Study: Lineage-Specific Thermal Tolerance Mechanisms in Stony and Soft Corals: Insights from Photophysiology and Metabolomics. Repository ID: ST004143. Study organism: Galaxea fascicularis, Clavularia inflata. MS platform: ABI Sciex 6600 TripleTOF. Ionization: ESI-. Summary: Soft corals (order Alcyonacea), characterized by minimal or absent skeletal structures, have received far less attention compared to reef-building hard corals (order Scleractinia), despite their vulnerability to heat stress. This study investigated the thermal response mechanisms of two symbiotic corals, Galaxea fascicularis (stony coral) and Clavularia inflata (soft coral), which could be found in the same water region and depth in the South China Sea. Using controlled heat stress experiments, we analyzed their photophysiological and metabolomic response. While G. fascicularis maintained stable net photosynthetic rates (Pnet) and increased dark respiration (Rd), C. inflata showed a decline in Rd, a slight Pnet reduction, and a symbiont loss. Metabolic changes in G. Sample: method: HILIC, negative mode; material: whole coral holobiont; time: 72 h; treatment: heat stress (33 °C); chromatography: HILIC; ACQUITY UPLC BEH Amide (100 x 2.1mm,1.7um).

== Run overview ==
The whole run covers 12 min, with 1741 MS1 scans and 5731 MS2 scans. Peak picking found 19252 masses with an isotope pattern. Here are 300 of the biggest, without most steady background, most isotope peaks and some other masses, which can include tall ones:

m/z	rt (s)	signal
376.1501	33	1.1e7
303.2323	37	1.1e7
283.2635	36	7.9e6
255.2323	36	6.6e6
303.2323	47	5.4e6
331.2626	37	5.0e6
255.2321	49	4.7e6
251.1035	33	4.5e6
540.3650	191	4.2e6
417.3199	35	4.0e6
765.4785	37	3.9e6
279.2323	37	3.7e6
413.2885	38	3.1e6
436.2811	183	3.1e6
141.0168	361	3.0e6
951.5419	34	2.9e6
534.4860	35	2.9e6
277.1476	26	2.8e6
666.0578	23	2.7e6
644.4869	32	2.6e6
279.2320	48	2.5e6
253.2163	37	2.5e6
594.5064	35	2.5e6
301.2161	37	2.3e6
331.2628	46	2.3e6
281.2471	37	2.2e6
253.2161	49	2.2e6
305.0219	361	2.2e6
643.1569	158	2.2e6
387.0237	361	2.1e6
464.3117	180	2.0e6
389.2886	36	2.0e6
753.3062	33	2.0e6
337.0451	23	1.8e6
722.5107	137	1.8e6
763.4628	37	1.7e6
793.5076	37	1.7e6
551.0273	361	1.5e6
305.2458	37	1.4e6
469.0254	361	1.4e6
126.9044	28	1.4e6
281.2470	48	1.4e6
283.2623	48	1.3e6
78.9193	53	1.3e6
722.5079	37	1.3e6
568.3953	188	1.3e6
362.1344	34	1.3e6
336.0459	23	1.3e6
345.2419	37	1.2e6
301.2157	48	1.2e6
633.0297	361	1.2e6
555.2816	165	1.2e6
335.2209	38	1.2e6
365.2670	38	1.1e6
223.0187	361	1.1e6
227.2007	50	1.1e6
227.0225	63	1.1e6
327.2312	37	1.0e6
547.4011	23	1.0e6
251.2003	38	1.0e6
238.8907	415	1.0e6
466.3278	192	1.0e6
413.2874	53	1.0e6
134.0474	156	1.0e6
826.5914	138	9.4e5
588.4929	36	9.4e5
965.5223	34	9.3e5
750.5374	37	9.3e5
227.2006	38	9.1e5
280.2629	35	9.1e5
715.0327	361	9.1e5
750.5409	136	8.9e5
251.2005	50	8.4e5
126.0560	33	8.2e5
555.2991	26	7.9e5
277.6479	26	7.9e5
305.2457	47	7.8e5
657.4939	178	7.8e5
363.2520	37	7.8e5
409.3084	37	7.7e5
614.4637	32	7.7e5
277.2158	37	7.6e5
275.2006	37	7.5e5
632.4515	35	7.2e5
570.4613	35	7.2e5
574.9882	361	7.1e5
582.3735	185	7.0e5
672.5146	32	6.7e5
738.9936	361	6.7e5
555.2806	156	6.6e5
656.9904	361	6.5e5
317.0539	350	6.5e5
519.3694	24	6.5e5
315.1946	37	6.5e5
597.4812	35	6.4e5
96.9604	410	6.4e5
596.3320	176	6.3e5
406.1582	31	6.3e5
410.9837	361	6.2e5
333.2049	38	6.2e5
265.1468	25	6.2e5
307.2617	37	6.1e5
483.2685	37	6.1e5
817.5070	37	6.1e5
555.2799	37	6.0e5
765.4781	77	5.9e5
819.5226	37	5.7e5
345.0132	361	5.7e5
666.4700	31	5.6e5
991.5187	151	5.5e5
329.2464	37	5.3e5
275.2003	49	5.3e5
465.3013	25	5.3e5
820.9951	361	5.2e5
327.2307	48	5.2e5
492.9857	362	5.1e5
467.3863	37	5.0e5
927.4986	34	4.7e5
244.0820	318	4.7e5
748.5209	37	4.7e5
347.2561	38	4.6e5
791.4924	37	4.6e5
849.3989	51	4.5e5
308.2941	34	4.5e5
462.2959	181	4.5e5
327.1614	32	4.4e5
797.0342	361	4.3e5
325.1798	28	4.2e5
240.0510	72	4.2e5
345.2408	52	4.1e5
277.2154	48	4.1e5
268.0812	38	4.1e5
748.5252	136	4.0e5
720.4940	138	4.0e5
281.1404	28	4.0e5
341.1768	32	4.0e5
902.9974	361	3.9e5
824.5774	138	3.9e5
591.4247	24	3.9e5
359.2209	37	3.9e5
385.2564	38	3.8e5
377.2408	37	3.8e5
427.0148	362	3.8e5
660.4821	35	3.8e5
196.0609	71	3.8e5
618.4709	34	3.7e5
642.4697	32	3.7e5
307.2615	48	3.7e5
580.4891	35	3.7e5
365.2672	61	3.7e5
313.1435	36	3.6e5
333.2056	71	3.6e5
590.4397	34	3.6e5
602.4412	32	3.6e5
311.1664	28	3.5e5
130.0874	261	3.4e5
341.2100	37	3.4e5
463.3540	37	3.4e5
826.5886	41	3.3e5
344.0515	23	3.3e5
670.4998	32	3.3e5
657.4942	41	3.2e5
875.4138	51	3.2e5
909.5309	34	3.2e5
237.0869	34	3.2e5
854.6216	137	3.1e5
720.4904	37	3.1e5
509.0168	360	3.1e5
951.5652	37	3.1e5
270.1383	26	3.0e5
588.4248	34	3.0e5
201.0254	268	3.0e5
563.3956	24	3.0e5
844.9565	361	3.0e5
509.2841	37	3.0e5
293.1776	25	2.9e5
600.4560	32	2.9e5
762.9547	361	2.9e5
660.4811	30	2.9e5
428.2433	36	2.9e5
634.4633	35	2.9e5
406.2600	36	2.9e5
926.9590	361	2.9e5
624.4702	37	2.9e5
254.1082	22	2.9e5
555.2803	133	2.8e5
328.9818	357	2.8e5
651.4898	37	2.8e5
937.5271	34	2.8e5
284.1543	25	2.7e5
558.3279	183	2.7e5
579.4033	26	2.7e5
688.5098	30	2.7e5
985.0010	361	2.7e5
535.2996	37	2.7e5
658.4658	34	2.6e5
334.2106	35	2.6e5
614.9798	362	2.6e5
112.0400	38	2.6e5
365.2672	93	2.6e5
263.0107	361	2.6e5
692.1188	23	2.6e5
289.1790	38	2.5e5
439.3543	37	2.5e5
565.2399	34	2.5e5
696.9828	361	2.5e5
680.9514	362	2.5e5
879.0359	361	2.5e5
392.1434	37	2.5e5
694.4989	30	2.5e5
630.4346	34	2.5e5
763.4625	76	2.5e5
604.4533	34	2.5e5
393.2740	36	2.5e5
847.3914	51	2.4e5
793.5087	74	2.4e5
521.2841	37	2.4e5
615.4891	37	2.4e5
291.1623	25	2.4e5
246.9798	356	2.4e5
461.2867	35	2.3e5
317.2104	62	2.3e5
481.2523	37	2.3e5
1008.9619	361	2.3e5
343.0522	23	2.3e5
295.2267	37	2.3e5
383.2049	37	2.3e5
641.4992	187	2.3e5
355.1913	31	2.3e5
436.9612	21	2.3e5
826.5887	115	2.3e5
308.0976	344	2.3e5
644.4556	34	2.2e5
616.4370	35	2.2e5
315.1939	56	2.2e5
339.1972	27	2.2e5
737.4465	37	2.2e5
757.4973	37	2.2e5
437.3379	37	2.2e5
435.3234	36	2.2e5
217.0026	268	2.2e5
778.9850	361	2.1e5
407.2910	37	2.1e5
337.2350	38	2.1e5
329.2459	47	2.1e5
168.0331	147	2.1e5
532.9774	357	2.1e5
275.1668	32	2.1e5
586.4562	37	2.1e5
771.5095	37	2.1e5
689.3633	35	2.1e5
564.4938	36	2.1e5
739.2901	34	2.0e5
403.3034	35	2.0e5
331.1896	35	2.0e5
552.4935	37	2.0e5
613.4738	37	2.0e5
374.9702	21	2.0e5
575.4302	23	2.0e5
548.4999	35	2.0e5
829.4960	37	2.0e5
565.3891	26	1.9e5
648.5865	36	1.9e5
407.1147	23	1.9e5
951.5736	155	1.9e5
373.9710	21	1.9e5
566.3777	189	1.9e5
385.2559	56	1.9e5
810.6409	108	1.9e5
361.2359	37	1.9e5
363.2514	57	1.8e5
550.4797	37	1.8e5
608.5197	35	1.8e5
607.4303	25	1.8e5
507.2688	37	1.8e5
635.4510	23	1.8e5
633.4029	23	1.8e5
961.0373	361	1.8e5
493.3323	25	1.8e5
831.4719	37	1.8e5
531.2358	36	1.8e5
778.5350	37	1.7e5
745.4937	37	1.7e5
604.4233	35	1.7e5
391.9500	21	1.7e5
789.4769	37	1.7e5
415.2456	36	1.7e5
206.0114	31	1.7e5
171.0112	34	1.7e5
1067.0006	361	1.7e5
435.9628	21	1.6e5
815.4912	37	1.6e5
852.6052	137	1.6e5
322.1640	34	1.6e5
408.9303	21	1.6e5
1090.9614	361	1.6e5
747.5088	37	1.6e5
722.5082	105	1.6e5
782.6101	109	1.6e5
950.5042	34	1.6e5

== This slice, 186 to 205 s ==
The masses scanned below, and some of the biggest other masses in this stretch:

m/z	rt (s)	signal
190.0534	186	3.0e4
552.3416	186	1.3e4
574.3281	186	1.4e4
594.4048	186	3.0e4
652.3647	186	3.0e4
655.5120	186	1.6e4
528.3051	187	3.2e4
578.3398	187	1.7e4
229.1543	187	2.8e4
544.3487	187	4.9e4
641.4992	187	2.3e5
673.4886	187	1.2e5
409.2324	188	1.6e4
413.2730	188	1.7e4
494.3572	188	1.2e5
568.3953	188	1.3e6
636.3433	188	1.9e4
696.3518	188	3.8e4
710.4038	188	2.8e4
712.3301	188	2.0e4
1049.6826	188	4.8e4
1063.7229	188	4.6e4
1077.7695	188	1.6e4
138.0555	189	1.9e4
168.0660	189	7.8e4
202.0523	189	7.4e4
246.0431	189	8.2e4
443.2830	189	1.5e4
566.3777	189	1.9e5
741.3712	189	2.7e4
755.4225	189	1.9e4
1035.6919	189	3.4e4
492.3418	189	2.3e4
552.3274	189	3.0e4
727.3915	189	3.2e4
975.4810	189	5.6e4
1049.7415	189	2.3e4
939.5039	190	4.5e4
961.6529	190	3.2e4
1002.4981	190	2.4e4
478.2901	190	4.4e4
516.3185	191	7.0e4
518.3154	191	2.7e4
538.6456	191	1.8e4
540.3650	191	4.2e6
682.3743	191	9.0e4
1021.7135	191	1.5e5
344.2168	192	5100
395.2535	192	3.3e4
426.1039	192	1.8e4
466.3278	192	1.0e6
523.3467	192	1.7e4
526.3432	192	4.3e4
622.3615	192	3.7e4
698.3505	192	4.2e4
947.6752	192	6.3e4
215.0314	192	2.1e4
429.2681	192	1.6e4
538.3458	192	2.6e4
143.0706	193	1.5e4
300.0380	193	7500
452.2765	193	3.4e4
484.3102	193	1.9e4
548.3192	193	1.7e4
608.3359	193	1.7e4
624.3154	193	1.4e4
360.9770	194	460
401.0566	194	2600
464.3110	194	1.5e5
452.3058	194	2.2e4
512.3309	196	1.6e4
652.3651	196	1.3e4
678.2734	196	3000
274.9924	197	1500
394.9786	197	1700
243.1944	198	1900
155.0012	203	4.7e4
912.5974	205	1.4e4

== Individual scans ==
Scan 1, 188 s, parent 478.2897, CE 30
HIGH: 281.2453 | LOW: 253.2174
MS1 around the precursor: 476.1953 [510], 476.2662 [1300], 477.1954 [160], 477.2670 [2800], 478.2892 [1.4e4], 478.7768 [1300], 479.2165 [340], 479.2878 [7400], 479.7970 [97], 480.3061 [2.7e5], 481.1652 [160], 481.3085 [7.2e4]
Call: Lipid: LPE 18:1 (C23H46NO7P, [M-H]-).
Peaks: m/z 281.2453 C18H33O2- loss of C5H12NO5P

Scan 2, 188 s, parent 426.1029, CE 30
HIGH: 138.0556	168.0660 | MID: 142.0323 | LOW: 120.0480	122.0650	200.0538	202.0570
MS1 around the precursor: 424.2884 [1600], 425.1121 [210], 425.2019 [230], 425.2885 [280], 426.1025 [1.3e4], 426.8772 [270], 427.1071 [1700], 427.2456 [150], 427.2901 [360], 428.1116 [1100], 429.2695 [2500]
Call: Candidate ion formulas, none certain: C15H24NO11S- 0.21; C22H21ClN3O2S- 0.21.

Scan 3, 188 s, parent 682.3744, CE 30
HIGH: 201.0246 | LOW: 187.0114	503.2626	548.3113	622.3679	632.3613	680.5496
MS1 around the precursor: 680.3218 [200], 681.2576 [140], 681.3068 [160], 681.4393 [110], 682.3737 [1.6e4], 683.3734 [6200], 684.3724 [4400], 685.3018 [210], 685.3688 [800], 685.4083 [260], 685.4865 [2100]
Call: Candidate ion formulas, none certain: C35H56NO12- 0.13.

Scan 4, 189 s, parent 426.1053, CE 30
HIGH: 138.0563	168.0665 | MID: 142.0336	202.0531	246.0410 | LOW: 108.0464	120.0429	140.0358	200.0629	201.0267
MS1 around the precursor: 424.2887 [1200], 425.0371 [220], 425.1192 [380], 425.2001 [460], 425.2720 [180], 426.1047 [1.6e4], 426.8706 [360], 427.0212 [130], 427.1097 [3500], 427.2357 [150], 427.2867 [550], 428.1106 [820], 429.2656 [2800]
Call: Losses from the precursor: C6H12O6 to 246.0410. Candidate ion formulas, none certain: C15H24NO11S- 0.37.

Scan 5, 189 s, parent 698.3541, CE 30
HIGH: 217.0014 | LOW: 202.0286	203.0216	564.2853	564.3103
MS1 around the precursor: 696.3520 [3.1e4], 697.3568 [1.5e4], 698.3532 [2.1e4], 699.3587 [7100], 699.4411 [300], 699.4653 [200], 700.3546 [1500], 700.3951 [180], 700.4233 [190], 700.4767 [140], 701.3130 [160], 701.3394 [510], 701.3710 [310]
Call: Candidate ion formulas, none certain: C38H52NO11- 0.14.

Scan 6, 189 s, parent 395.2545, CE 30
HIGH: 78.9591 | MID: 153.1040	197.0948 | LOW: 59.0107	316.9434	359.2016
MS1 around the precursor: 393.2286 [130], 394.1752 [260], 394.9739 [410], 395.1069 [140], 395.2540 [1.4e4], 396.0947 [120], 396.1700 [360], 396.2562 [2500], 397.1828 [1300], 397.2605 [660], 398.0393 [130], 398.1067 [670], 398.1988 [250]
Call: Candidate ion formulas, none certain: C19H40O6P- 0.72. If right, neutral C19H41O6P, [M-H]-. If C19H40O6P-: peaks explained: 197.0948 C7H18O4P-, 78.9591 O3P-.

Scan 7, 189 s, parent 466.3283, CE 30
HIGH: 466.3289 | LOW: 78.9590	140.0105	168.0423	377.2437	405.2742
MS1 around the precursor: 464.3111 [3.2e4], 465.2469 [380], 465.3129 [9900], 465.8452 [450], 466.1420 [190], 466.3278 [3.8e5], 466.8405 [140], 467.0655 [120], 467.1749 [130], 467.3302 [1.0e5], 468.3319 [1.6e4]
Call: A weak lead: LPE O-18:0, C23H50NO6P, [M-H]-.
Peaks: m/z 78.9590 O3P-; m/z 140.0105 C2H7NO4P-; m/z 168.0423 C4H11NO4P-; m/z 377.2437 C19H38O5P- loss of C4H11NO; m/z 405.2742 C21H42O5P- loss of C2H7NO; m/z 466.3289 C23H49NO6P- precursor

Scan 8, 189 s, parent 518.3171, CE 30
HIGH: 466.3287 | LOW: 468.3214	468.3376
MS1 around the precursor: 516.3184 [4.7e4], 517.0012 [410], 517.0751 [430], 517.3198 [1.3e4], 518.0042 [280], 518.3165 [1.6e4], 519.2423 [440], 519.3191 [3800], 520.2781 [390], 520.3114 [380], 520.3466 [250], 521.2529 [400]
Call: Ion formula probably C26H49NO7P-. Another ion of the same compound would help confirm this.

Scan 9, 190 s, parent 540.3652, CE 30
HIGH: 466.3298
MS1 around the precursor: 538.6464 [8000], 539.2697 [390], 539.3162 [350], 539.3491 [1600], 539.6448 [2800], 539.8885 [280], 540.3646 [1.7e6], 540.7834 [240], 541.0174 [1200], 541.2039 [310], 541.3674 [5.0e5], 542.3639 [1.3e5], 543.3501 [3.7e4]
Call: A weak lead: LPC O-16:0, C24H52NO6P, [M+CH3COO]-.
Peaks: m/z 466.3298 C23H49NO6P- loss of C3H6O2

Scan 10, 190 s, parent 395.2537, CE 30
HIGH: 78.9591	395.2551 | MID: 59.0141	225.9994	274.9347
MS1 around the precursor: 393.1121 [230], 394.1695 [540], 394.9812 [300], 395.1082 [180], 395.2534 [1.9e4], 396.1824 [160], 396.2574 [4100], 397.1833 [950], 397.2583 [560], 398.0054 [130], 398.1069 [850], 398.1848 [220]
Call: Ion formula probably C19H40O6P-. A better scan would help confirm this.
Peaks: m/z 59.0141 C2H3O2-; m/z 78.9591 O3P-; m/z 395.2551 C19H40O6P- precursor

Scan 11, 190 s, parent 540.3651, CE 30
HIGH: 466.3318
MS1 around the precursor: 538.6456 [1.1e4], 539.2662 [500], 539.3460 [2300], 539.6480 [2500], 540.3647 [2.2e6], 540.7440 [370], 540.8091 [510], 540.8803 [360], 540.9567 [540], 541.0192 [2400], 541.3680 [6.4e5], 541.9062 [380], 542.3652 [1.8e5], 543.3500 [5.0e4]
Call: A weak lead: LPC O-16:0, C24H52NO6P, [M+CH3COO]-.
Peaks: m/z 466.3318 C23H49NO6P- loss of C3H6O2

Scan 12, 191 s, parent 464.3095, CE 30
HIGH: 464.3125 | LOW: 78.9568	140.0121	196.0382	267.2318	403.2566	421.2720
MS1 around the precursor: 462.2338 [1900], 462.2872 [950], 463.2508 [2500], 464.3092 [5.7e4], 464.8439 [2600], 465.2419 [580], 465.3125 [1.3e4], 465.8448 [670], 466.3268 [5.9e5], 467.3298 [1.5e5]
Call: Composition C23H47NO6P-; not identified further. Likely class: Glycerophospholipids.
Peaks: m/z 140.0121 C2H7NO4P-; m/z 267.2318 C17H31O2- loss of C6H16NO4P; m/z 421.2720 C21H42O6P- loss of C2H5N; m/z 464.3125 C23H47NO6P- precursor

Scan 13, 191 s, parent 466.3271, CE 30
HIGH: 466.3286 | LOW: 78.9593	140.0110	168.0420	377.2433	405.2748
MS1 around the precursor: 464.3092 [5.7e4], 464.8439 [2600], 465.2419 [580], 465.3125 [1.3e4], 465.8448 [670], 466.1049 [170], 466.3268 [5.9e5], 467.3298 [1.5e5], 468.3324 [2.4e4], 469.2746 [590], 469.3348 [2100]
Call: Comes out with scan 9, whose fragments include this mass, so it may be a piece broken off in the ion source. Without that clue: A weak lead: LPE O-18:0, C23H50NO6P, [M-H]-.
Peaks: m/z 78.9593 O3P-; m/z 140.0110 C2H7NO4P-; m/z 168.0420 C4H11NO4P-; m/z 377.2433 C19H38O5P- loss of C4H11NO; m/z 405.2748 C21H42O5P- loss of C2H7NO; m/z 466.3286 C23H49NO6P- precursor

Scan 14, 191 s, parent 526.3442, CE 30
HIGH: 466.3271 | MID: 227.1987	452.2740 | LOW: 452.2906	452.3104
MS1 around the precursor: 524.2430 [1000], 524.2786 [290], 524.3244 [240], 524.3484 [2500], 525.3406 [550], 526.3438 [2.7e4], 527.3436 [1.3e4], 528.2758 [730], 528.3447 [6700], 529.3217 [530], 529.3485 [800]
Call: A weak lead: LPE O-18:0, C23H50NO6P, [M+CH3COO]-. Another ion of the same compound would help confirm this.
Peaks: m/z 452.2740 C21H43NO7P- loss of C4H10O; m/z 452.3104 C22H47NO6P- loss of C3H6O2; m/z 466.3271 C23H49NO6P- loss of C2H4O2

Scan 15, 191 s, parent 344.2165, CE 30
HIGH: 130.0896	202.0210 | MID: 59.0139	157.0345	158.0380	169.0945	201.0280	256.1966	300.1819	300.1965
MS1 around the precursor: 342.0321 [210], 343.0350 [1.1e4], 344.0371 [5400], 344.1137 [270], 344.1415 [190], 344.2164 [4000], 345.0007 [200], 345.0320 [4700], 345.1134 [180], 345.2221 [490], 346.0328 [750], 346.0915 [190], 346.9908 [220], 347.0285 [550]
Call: Composition C16H30N3O5-; not identified further. A better scan would help confirm this. Much of the strong signal is not assigned to this ion. The spectrum may be mixed.

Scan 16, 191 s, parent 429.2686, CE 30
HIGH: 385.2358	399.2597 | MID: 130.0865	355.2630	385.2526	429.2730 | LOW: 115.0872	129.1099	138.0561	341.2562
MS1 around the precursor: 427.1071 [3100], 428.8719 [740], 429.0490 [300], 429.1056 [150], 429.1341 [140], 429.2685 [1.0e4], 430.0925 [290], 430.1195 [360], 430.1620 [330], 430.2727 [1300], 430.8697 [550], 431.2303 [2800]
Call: Losses from the precursor: CH2O to 399.2597. Candidate ion formulas, none certain: C20H37N4O6- 0.13.

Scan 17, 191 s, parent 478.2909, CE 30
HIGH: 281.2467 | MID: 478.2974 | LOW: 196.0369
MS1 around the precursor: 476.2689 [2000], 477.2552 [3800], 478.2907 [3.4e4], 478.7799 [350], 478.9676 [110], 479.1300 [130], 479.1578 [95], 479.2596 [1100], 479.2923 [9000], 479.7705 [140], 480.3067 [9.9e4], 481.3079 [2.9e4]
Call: A weak lead: LPE 18:1, C23H46NO7P, [M-H]-.
Peaks: m/z 281.2467 C18H33O2- loss of C5H12NO5P; m/z 478.2974 C23H45NO7P- precursor

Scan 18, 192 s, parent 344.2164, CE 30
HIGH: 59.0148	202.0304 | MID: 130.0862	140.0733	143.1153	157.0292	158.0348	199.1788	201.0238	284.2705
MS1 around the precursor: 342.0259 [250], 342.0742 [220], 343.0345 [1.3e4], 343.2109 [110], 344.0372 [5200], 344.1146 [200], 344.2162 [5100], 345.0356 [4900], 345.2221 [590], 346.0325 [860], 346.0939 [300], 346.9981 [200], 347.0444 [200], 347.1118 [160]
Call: Composition C16H30N3O5-; not identified further. A better scan would help confirm this. Much of the strong signal is not assigned to this ion. The spectrum may be mixed.

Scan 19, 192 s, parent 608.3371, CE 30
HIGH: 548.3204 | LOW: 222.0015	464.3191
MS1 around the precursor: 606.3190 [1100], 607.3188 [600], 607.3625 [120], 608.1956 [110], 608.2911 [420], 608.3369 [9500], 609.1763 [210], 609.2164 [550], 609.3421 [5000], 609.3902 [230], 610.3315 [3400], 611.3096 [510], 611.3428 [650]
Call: Losses from the precursor: C2H4O2 to 548.3204. Candidate ion formulas, none certain: C32H50NO10- 0.09.

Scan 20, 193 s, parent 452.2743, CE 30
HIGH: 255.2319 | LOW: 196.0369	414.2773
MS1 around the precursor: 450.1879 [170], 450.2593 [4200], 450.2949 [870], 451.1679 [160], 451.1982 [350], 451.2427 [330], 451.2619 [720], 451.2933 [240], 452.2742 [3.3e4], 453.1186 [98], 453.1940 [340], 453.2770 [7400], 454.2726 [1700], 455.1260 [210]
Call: Appears at about the same time as scan 14, whose fragments include this mass, so it may be a piece broken off in the ion source. Without that clue: Probably LPE 16:0, C21H44NO7P, as [M-H]-.
Peaks: m/z 196.0369 C5H11NO5P-; m/z 255.2319 C16H31O2- loss of C5H12NO5P

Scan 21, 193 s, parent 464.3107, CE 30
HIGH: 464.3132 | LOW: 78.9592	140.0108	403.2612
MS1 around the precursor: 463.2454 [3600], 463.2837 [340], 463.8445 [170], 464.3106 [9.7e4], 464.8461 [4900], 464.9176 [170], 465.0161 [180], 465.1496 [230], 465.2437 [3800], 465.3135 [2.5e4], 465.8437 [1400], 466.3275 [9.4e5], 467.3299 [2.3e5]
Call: Probably LPE O-18:1, C23H48NO6P, as [M-H]-.
Peaks: m/z 78.9592 O3P-; m/z 140.0108 C2H7NO4P-; m/z 403.2612 C21H40O5P- loss of C2H7NO; m/z 464.3132 C23H47NO6P- precursor

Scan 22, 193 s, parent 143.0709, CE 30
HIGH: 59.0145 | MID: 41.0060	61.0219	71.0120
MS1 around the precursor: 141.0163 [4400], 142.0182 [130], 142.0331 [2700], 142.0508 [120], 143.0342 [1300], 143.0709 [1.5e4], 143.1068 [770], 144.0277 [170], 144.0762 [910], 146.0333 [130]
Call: Likely formula C7H12O3 ([M-H]-, ion C7H11O3-).
Peaks: m/z 59.0145 C2H3O2- loss of C5H8O

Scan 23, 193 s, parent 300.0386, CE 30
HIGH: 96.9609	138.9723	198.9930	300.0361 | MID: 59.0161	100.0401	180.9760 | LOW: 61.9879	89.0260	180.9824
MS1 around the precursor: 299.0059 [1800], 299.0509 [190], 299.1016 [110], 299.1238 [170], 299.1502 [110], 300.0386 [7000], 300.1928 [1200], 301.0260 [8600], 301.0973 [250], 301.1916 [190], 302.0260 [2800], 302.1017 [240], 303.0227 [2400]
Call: [M-H]- of C8H15NO9S; best candidate, uncertain: N-Acetylglucosamine 6-sulfate, CC(=O)NC1C(O)OC(COS(=O)(=O)O)C(O)C1O.
Candidates for C8H15NO9S [M-H]-, with the chance of each: 0.60 N-Acetylglucosamine 6-sulfate, CC(=O)NC1C(O)OC(COS(=O)(=O)O)C(O)C1O; 0.03 N-Acetylgalactosamine 6-sulfate, CC(=O)NC(C=O)C(O)C(O)C(O)COS(=O)(=O)O; 0.37 something else
Peaks: m/z 96.9609 HO4S-; m/z 100.0401 C4H6NO2- loss of C4H8O7S; m/z 180.9824 C4H5O6S- loss of C4H9NO3; m/z 198.9930 C4H7O7S- loss of C4H7NO2; m/z 300.0361 C8H14NO9S- precursor

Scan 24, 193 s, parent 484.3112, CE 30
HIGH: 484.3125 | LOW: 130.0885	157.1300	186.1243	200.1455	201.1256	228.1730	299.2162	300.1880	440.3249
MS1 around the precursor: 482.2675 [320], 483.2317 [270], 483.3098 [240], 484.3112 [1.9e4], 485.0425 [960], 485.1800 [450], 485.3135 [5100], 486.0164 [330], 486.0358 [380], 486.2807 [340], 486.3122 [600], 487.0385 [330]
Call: Losses from the precursor: CO2 to 440.3249. Small ions: 130.0885 C6H12NO2-.

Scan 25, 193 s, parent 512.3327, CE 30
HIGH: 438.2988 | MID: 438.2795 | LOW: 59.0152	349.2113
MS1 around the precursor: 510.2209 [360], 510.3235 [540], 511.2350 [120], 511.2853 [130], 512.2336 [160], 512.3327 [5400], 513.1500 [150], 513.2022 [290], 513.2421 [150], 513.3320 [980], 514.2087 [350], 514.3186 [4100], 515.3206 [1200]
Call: Ion formula probably C24H51NO8P-. Another ion of the same compound would help confirm this.
Peaks: m/z 438.2988 C21H45NO6P- loss of C3H6O2

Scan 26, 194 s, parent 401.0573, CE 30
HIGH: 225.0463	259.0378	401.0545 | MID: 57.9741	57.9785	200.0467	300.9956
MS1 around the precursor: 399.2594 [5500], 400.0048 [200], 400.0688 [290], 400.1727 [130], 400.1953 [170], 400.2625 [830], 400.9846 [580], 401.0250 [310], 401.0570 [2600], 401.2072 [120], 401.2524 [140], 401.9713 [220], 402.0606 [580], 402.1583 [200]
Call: Candidate ion formulas, none certain: C14H17N4O6S2- 0.24.

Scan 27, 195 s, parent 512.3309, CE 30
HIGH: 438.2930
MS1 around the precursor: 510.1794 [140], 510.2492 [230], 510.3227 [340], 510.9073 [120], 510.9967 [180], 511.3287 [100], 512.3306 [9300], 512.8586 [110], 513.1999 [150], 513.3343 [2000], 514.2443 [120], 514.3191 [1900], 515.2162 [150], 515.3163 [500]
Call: Composition C24H51NO8P-; not identified further. Another ion of the same compound would help confirm this. Much of the strong signal is not assigned to this ion.

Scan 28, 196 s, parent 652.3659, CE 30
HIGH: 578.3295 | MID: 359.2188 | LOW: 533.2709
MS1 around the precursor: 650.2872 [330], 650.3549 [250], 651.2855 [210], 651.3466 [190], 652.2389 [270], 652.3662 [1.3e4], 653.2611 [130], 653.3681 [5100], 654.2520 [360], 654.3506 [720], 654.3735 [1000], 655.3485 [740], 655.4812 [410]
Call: Ion formula probably C34H54NO11-.
Peaks: m/z 359.2188 C22H31O4-; m/z 533.2709 C29H41O9- loss of C5H13NO2; m/z 578.3295 C31H48NO9- loss of C3H6O2

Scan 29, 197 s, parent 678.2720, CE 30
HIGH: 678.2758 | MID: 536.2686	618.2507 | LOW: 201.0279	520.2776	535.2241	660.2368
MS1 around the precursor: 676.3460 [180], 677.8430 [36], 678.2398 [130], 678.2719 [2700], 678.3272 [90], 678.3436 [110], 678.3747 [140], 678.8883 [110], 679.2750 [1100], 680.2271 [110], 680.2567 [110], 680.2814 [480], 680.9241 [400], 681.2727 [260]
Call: Losses from the precursor: C2H4O2 to 618.2507. Candidate ion formulas, none certain: C26H49NO17P- 0.38; C33H44NO14- 0.11.

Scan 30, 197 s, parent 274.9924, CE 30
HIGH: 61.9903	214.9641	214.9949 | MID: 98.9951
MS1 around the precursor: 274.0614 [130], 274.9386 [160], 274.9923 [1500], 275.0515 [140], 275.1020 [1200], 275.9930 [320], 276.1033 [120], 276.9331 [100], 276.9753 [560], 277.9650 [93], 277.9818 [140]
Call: Likely inorganic or metal-containing ion. A better scan would help confirm this. The spectrum may be mixed.

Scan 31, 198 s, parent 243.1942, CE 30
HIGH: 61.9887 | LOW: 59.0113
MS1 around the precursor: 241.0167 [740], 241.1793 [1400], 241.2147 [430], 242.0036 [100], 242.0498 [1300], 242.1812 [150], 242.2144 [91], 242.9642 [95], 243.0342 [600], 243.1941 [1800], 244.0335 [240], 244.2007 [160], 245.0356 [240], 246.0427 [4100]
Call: Ion formula probably C14H27O3-. Much of the strong signal is not assigned to this ion.

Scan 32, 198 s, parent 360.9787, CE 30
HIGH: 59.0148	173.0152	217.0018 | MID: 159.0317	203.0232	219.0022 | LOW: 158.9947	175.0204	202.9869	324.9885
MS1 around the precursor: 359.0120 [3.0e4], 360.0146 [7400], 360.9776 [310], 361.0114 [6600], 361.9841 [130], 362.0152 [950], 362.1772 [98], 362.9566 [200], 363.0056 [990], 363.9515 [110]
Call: Small ions: 59.0148 C2H3O2-. The spectrum may be mixed.

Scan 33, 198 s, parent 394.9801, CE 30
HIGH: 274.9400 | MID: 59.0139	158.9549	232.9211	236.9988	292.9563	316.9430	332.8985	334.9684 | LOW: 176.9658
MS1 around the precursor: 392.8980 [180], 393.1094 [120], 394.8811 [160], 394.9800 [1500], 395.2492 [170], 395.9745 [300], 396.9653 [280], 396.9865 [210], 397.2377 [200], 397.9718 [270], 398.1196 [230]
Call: Likely inorganic or metal-containing ion. A better scan would help confirm this.

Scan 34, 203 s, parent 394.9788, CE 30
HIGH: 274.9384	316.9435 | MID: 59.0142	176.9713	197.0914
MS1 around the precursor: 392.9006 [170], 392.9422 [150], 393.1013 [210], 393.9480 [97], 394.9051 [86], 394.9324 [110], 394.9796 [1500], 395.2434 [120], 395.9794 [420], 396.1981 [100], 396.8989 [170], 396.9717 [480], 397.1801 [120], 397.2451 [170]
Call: Likely inorganic or metal-containing ion. A better scan would help confirm this.

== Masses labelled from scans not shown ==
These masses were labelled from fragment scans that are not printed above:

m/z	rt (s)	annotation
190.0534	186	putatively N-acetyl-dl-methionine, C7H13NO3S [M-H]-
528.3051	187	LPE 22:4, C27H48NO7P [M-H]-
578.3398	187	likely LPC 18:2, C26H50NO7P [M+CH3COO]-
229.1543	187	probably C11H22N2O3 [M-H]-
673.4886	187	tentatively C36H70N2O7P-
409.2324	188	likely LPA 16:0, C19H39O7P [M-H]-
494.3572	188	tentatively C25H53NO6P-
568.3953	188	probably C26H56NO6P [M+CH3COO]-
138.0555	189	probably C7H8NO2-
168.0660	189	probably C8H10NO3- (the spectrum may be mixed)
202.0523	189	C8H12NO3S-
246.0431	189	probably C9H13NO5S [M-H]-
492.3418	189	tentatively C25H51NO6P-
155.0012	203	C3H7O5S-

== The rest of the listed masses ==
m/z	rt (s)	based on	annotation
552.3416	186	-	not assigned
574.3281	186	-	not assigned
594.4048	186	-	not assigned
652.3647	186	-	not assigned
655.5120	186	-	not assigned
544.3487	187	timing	probably [M+Cl]- of the molecule that gives 568.3953 (C26H56NO6P)
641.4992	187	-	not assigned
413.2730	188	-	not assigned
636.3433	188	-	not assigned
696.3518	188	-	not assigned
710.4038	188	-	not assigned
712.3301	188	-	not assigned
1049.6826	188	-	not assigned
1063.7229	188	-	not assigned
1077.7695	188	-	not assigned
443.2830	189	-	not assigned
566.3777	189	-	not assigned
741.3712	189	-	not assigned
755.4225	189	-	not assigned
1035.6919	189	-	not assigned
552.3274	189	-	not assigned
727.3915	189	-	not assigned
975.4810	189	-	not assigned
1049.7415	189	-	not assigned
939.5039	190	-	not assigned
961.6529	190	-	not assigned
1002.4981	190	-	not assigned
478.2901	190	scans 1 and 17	LPE 18:1, C23H46NO7P [M-H]-
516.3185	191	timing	probably [M+Cl]- of the molecule that gives 540.3650 (tentatively LPC O-16:0)
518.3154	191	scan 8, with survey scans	probably an isotope peak of 516.3185, and not the ion that its scan alone suggests
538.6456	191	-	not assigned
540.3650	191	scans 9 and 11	tentatively LPC O-16:0, C24H52NO6P [M+CH3COO]-
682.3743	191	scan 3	not assigned
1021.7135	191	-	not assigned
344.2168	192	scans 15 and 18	probably C16H30N3O5- (the spectrum may be mixed)
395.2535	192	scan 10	tentatively C19H40O6P-
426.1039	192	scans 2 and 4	not assigned
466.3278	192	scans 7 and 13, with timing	tentatively LPE O-18:0, C23H50NO6P [M-H]-, though it may just be an in-source fragment of the molecule that gives 540.3650 (tentatively LPC O-16:0)
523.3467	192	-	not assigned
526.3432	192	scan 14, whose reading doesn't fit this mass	not assigned
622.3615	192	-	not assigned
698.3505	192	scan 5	not assigned
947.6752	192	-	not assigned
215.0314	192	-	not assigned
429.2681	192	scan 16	not assigned
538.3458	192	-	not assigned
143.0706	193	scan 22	probably C7H12O3 [M-H]-
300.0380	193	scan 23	tentatively N-Acetylglucosamine 6-sulfate, C8H15NO9S [M-H]-
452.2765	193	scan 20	likely LPE 16:0, C21H44NO7P [M-H]-
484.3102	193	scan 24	not assigned
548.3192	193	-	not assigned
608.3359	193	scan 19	not assigned
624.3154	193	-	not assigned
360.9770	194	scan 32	not assigned
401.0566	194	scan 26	not assigned
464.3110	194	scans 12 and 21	likely LPE O-18:1, C23H48NO6P [M-H]-
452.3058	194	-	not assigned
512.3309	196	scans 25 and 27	tentatively C24H51NO8P-
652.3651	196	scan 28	tentatively C34H54NO11-
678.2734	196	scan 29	not assigned
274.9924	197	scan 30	probably an inorganic or metal-containing ion
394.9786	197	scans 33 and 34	probably an inorganic or metal-containing ion
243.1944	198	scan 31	tentatively C14H27O3- (the spectrum may be mixed)
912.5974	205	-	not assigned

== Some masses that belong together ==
- At 188 s, 2 masses probably come from one molecule, C26H56NO6P: 568.3953 [M+CH3COO]- and 544.3487 [M+Cl]-.
- At 191 s, 2 masses probably come from one molecule, tentatively LPC O-16:0 (C24H52NO6P): 540.3650 [M+CH3COO]- and 516.3185 [M+Cl]-.